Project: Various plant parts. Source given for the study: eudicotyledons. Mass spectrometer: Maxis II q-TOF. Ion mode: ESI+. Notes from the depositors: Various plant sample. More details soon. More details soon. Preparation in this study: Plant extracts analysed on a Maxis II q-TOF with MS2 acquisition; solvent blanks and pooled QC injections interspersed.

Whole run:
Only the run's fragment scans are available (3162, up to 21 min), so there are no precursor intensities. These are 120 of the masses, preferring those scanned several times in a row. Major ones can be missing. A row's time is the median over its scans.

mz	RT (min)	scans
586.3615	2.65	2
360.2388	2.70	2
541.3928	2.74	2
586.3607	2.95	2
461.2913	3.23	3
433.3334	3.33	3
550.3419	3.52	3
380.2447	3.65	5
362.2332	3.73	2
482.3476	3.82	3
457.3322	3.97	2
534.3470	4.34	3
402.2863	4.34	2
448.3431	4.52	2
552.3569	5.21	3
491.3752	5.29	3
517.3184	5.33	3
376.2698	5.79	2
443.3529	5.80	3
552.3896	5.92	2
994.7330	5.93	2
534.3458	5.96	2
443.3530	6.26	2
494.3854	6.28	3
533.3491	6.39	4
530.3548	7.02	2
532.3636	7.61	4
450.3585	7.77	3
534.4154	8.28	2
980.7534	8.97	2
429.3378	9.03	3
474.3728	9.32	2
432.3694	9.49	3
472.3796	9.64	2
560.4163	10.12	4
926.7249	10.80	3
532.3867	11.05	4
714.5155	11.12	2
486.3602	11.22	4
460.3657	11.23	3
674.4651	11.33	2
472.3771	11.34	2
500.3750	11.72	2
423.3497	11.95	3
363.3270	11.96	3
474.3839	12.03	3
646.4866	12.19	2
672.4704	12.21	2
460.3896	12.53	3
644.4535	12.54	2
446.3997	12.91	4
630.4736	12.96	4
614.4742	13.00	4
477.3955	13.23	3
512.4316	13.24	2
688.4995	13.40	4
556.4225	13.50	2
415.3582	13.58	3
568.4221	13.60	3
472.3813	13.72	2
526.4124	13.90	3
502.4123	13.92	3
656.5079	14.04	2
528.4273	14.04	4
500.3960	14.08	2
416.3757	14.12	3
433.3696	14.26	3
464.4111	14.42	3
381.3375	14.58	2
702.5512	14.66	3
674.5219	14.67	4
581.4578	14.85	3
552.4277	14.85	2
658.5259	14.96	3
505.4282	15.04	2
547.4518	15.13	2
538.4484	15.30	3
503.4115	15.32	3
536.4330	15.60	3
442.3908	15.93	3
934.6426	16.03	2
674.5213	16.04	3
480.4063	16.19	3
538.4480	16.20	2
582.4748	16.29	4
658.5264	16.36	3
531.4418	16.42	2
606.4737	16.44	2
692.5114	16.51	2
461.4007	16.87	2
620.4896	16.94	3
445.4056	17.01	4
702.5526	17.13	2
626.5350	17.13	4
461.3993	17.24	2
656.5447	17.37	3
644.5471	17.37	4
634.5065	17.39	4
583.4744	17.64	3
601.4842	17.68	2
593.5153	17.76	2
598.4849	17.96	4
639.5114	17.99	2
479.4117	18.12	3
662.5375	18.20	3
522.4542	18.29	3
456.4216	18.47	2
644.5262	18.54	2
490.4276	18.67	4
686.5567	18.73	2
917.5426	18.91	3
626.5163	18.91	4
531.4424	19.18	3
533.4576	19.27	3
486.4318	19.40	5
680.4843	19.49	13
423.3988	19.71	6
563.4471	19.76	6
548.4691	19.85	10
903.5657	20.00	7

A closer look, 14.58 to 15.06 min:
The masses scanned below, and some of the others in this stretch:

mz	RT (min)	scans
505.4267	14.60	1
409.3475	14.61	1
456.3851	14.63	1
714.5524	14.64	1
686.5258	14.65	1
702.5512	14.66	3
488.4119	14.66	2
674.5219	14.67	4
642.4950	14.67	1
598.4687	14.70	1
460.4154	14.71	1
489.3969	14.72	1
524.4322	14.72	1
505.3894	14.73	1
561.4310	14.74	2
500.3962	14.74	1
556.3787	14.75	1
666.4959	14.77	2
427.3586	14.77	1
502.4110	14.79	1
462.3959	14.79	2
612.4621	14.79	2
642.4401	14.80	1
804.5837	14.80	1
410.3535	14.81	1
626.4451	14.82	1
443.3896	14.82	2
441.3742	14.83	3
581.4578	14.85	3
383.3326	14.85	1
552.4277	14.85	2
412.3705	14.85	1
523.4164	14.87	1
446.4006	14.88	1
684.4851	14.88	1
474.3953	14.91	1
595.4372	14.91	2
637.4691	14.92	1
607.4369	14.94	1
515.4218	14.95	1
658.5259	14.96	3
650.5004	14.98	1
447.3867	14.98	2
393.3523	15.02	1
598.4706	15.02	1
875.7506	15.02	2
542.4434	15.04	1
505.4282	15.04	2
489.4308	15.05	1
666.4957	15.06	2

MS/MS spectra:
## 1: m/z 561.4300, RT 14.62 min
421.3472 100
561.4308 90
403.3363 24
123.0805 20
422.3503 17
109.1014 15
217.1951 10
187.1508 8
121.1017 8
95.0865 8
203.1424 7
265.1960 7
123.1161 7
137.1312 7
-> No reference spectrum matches. No confident formula. By mass alone: 109.1014 C8H13+, 95.0865 C7H11+.

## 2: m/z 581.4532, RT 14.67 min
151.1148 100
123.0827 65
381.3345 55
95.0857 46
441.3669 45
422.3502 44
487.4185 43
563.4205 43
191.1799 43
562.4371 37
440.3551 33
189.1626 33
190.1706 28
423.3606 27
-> Tentative composition C38H61O4+. This scan alone may not settle the call.

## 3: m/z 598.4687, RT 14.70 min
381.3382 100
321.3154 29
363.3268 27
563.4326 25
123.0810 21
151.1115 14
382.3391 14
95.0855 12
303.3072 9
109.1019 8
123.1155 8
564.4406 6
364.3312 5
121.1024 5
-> Peaks explained: 563.4326 C34H59O6+, 381.3382 C24H45O3+, 363.3268 C24H43O2+, 321.3154 C22H41O+. Tentative composition C34H64NO7+. Estimated probability 0.78.

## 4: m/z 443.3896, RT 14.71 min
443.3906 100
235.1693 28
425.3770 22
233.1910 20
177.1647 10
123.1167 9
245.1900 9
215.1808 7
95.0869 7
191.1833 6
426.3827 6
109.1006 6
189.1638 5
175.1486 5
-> Composition C30H51O2+; not identified further. Estimated probability 1.00.

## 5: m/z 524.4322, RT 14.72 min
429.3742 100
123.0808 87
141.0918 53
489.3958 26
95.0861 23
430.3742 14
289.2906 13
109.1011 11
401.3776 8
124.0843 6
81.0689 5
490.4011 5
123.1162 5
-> Peaks explained: 489.3958 C31H53O4+, 429.3742 C29H49O2+, 141.0918 C8H13O2+, 123.0808 C8H11O+. Tentative composition C31H58NO5+. Estimated probability 0.81.

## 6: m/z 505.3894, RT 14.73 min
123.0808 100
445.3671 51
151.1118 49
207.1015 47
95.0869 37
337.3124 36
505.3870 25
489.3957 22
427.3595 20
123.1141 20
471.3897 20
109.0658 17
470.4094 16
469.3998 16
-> Assigned ions: 445.3671 C29H49O3+, 207.1015 C12H15O3+, 151.1118 C10H15O+, 123.0808 C8H11O+. Tentative composition C31H53O5+. Estimated probability 0.81.

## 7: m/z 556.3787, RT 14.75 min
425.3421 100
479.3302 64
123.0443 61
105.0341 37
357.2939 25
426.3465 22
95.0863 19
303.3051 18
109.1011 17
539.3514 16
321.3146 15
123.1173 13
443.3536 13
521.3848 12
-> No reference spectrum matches. Tentative formulas, best first: C29H54N3O5S+, score 0.18; C32H50N3O5+, score 0.08. Neutral losses: NH3 to 539.3514. By mass alone: 109.1011 C8H13+, 95.0863 C7H11+.

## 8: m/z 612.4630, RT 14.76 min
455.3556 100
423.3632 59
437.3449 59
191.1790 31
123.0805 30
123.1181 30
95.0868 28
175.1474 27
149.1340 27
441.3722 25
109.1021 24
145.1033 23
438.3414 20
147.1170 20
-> Peaks explained: 455.3556 C30H47O3+, 437.3449 C30H45O2+, 423.3632 C30H47O+, 191.1790 C14H23+, 123.0805 C8H11O+, 95.0868 C7H11+. Tentative composition C38H62NO5+. Estimated probability 0.57.

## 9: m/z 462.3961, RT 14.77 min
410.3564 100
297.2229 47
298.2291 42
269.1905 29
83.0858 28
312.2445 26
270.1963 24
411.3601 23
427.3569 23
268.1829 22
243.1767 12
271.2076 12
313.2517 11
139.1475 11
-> Tentative composition C29H52NO3+. This scan alone may not settle the call. Some main peaks are unassigned, so the spectrum may be mixed.

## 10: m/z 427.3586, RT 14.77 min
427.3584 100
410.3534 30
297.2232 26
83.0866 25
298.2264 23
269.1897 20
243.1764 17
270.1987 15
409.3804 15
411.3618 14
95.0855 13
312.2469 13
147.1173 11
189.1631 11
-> Tentative composition C29H47O2+. Estimated probability 0.81.
Ranked candidates for C29H46O2 [M+H]+:
- 7-Oxostigmasterol, CCC(C=CC(C)C1CCC2C3C(=O)C=C4CC(O)CCC4(C)C3CCC12C)C(C)C 0.13
- CC(=CCCC(C)C1CCC2C3CC=C4C(C)(C)C(=O)CCC4(C)C3CCC12C)CO 0.06
- something else 0.81

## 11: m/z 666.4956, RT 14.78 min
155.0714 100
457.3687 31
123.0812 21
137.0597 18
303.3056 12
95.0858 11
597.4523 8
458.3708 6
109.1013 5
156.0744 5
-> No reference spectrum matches. No confident formula. By mass alone: 155.0714 C8H11O3+, 95.0858 C7H11+.

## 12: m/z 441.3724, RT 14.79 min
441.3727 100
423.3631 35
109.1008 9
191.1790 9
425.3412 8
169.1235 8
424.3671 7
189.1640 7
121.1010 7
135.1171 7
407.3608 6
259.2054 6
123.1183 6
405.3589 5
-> Assigned product ions: 423.3631 C30H47O+, 109.1008 C8H13+. Composition C30H49O2+; not identified further. Estimated probability 1.00.

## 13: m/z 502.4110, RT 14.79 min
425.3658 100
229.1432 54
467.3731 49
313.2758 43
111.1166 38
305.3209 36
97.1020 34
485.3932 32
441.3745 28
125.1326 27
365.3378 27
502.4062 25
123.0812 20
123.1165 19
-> Fragments: 467.3731 C28H51O5+, 425.3658 C26H49O4+, 229.1432 C12H21O4+. Tentative composition C28H56NO6+. Estimated probability 0.57.

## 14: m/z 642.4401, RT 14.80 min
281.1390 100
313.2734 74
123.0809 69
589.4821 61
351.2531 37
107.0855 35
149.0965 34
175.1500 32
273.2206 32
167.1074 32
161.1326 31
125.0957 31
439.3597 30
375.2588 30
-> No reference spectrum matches. Tentative formulas, best first: C38H60NO7+, score 0.23. Neutral losses: C8H13NO5 to 439.3597. By mass alone: 107.0855 C8H11+.

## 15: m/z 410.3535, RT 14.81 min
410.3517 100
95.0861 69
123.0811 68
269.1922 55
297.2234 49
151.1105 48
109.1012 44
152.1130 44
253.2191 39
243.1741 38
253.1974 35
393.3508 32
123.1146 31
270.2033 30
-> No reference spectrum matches. No confident formula. By mass alone: 109.1012 C8H13+, 95.0861 C7H11+.

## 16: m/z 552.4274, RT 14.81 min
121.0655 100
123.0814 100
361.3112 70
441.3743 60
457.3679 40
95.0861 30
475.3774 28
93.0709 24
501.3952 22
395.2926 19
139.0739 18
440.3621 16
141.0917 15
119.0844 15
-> Assigned product ions: 361.3112 C24H41O2+, 123.0814 C8H11O+, 121.0655 C8H9O+. Tentative composition C32H58NO6+. Estimated probability 0.57.

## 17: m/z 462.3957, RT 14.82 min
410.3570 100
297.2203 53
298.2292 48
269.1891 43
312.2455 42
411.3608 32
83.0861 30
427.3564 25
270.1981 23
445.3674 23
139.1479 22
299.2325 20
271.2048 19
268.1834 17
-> Tentative composition C29H52NO3+. This scan alone may not settle the call. Some main peaks are unassigned, so the spectrum may be mixed.

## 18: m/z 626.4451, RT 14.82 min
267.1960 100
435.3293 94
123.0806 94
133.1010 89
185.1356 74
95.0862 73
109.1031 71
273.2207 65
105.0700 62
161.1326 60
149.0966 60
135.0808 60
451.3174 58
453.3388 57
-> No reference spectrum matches. No confident formula. By mass alone: 105.0700 C8H9+, 95.0862 C7H11+.

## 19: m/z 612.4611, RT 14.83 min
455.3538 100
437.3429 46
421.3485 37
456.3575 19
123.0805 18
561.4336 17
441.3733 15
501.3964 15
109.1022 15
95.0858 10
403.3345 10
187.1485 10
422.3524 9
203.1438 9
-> Fragment formulas: 501.3964 C32H53O4+, 455.3538 C30H47O3+, 441.3733 C30H49O2+, 437.3429 C30H45O2+, 421.3485 C30H45O+, 123.0805 C8H11O+. Likely formula C38H58O5 ([M+NH4]+, ion C38H62NO5+). Estimated probability 0.84.

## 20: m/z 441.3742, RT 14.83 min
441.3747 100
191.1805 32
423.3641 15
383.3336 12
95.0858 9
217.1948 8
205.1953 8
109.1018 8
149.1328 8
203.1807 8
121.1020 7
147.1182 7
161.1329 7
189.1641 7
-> Assigned ions: 423.3641 C30H47O+, 383.3336 C27H43O+, 191.1805 C14H23+, 95.0858 C7H11+. Composition C30H49O2+; not identified further. Estimated probability 1.00. Likely class: Prenol lipids.

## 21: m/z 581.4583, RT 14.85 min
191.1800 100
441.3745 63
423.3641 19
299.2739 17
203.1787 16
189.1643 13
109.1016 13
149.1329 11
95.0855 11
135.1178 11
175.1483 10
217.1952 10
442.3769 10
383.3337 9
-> Assigned product ions: 441.3745 C30H49O2+, 423.3641 C30H47O+, 191.1800 C14H23+. Composition C38H61O4+; not identified further. Estimated probability 0.97. Likely class: Prenol lipids.

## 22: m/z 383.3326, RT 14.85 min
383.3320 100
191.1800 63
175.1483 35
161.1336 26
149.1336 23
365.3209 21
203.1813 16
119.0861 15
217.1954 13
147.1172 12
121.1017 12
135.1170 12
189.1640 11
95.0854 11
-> Peaks explained: 365.3209 C27H41+, 191.1800 C14H23+. Composition C27H43O+; not identified further. Estimated probability 0.99.

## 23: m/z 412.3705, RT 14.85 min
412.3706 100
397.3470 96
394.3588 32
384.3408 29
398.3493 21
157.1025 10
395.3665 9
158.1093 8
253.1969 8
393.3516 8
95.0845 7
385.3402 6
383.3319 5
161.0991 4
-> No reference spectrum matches. No confident formula. Neutral losses: H2O to 394.3588, C2H4 to 384.3408. By mass alone: 157.1025 C12H13+.

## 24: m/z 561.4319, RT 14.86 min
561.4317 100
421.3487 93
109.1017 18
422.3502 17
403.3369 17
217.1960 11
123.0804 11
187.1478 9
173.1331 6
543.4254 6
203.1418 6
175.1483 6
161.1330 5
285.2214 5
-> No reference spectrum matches. No confident formula. By mass alone: 173.1331 C13H17+, 109.1017 C8H13+.

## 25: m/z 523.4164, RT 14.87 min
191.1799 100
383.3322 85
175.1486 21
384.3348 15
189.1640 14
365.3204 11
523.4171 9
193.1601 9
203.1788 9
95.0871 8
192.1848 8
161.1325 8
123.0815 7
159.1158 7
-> Peaks explained: 383.3322 C27H43O+, 191.1799 C14H23+, 189.1640 C14H21+. Tentative composition C35H55O3+. Estimated probability 0.57.

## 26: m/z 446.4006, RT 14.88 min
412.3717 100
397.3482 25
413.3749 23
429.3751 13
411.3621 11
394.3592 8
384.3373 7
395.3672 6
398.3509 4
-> Peaks explained: 429.3751 C29H49O2+, 397.3482 C28H45O+. Likely formula C29H48O2 ([M+NH4]+, ion C29H52NO2+). Estimated probability 0.90.

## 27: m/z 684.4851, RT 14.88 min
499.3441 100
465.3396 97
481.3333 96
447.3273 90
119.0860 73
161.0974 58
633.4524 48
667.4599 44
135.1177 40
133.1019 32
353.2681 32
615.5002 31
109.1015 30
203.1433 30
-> Assigned ions: 499.3441 C31H47O5+, 481.3333 C31H45O4+, 465.3396 C31H45O3+. Tentative composition C41H66NO7+. Estimated probability 0.78.

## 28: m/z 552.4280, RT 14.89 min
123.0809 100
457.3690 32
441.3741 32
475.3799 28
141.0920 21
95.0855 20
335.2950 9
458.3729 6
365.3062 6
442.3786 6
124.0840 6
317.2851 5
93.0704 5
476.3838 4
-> Fragment formulas: 457.3690 C30H49O3+, 123.0809 C8H11O+. Likely formula C32H54O6 ([M+NH4]+, ion C32H58NO6+). Estimated probability 0.84.

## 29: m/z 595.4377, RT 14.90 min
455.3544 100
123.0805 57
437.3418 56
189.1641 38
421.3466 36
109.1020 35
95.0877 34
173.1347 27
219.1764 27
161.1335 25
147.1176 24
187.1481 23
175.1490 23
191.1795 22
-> Fragment formulas: 455.3544 C30H47O3+, 437.3418 C30H45O2+, 189.1641 C14H21+, 123.0805 C8H11O+. Composition C38H59O5+; not identified further. Estimated probability 0.99.

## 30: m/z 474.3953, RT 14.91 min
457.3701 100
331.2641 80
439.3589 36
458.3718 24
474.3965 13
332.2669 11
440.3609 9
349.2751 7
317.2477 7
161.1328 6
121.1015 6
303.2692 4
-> Assigned ions: 457.3701 C30H49O3+, 439.3589 C30H47O2+, 349.2751 C22H37O3+, 331.2641 C22H35O2+. Composition C30H52NO3+; not identified further. Estimated probability 1.00.

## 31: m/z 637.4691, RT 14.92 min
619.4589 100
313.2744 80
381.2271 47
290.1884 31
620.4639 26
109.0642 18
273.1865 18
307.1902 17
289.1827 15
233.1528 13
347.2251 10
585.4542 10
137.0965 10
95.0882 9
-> Peaks explained: 619.4589 C37H63O7+, 381.2271 C21H33O6+, 313.2744 C19H37O3+, 109.0642 C7H9O+. Likely formula C37H64O8 ([M+H]+, ion C37H65O8+). Estimated probability 0.84.

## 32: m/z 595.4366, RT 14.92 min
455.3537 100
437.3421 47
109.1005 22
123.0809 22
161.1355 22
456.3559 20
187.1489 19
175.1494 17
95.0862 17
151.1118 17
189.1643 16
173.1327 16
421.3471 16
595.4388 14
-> Assigned product ions: 455.3537 C30H47O3+, 437.3421 C30H45O2+, 123.0809 C8H11O+, 109.1005 C8H13+. Composition C38H59O5+; not identified further. Estimated probability 0.99.

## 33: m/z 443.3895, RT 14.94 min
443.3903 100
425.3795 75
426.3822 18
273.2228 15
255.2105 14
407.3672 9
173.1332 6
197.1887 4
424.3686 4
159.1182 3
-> Assigned ions: 425.3795 C30H49O+, 273.2228 C19H29O+, 255.2105 C19H27+. Likely formula C30H50O2 ([M+H]+, ion C30H51O2+). Estimated probability 0.93.

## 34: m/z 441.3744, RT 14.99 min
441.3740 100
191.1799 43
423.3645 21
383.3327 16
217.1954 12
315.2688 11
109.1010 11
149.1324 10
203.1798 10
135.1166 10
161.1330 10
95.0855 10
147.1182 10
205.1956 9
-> Assigned ions: 423.3645 C30H47O+, 383.3327 C27H43O+, 217.1954 C16H25+, 191.1799 C14H23+. Composition C30H49O2+; not identified further. Estimated probability 1.00. Likely class: Prenol lipids.

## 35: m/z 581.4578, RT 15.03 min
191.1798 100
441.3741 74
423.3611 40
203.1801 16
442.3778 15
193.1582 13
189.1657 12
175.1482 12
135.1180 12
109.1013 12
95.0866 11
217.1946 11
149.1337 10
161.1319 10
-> Peaks explained: 441.3741 C30H49O2+, 423.3611 C30H47O+, 191.1798 C14H23+. Composition C38H61O4+; not identified further. Estimated probability 0.97. Likely class: Prenol lipids.

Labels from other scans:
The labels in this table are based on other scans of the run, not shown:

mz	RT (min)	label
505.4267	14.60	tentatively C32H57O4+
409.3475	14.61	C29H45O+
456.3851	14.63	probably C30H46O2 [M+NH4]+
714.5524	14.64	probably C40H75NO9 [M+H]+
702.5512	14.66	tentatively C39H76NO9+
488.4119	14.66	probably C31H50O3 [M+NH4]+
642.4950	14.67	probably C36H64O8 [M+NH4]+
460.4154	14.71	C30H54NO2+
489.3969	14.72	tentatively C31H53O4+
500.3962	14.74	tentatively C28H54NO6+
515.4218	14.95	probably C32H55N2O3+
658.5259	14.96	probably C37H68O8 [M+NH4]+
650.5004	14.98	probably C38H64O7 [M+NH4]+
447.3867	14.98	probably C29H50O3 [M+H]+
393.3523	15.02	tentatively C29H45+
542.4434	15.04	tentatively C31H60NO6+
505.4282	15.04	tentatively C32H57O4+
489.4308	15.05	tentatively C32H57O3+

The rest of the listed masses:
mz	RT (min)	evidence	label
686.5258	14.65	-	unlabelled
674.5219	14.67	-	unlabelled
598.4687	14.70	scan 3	tentatively C34H64NO7+
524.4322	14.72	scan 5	tentatively C31H58NO5+
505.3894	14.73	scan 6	tentatively C31H53O5+
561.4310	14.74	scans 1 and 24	unlabelled
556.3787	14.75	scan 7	unlabelled
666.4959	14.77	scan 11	unlabelled
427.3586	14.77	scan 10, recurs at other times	tentatively C29H47O2+ (perhaps background, or a peak's tail)
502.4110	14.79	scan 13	tentatively C28H56NO6+
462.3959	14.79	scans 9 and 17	tentatively C29H52NO3+ (the spectrum may be mixed)
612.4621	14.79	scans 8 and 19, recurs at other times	probably C38H58O5 [M+NH4]+ (perhaps background, or a peak's tail)
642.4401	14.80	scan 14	unlabelled
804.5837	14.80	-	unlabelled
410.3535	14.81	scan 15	unlabelled
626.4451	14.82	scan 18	unlabelled
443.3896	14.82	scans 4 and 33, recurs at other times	probably C30H50O2 [M+H]+ (perhaps background, or a peak's tail)
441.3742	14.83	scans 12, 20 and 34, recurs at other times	C30H49O2+ (perhaps background, or a peak's tail)
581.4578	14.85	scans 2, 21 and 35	tentatively C38H61O4+
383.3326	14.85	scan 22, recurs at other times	C27H43O+ (perhaps background, or a peak's tail)
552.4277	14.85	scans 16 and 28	probably C32H54O6 [M+NH4]+
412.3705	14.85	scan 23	unlabelled
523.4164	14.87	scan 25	tentatively C35H55O3+
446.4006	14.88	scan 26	probably C29H48O2 [M+NH4]+
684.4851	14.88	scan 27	tentatively C41H66NO7+
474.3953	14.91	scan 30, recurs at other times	C30H52NO3+ (perhaps background, or a peak's tail)
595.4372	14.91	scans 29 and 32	C38H59O5+
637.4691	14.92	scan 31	probably C37H64O8 [M+H]+
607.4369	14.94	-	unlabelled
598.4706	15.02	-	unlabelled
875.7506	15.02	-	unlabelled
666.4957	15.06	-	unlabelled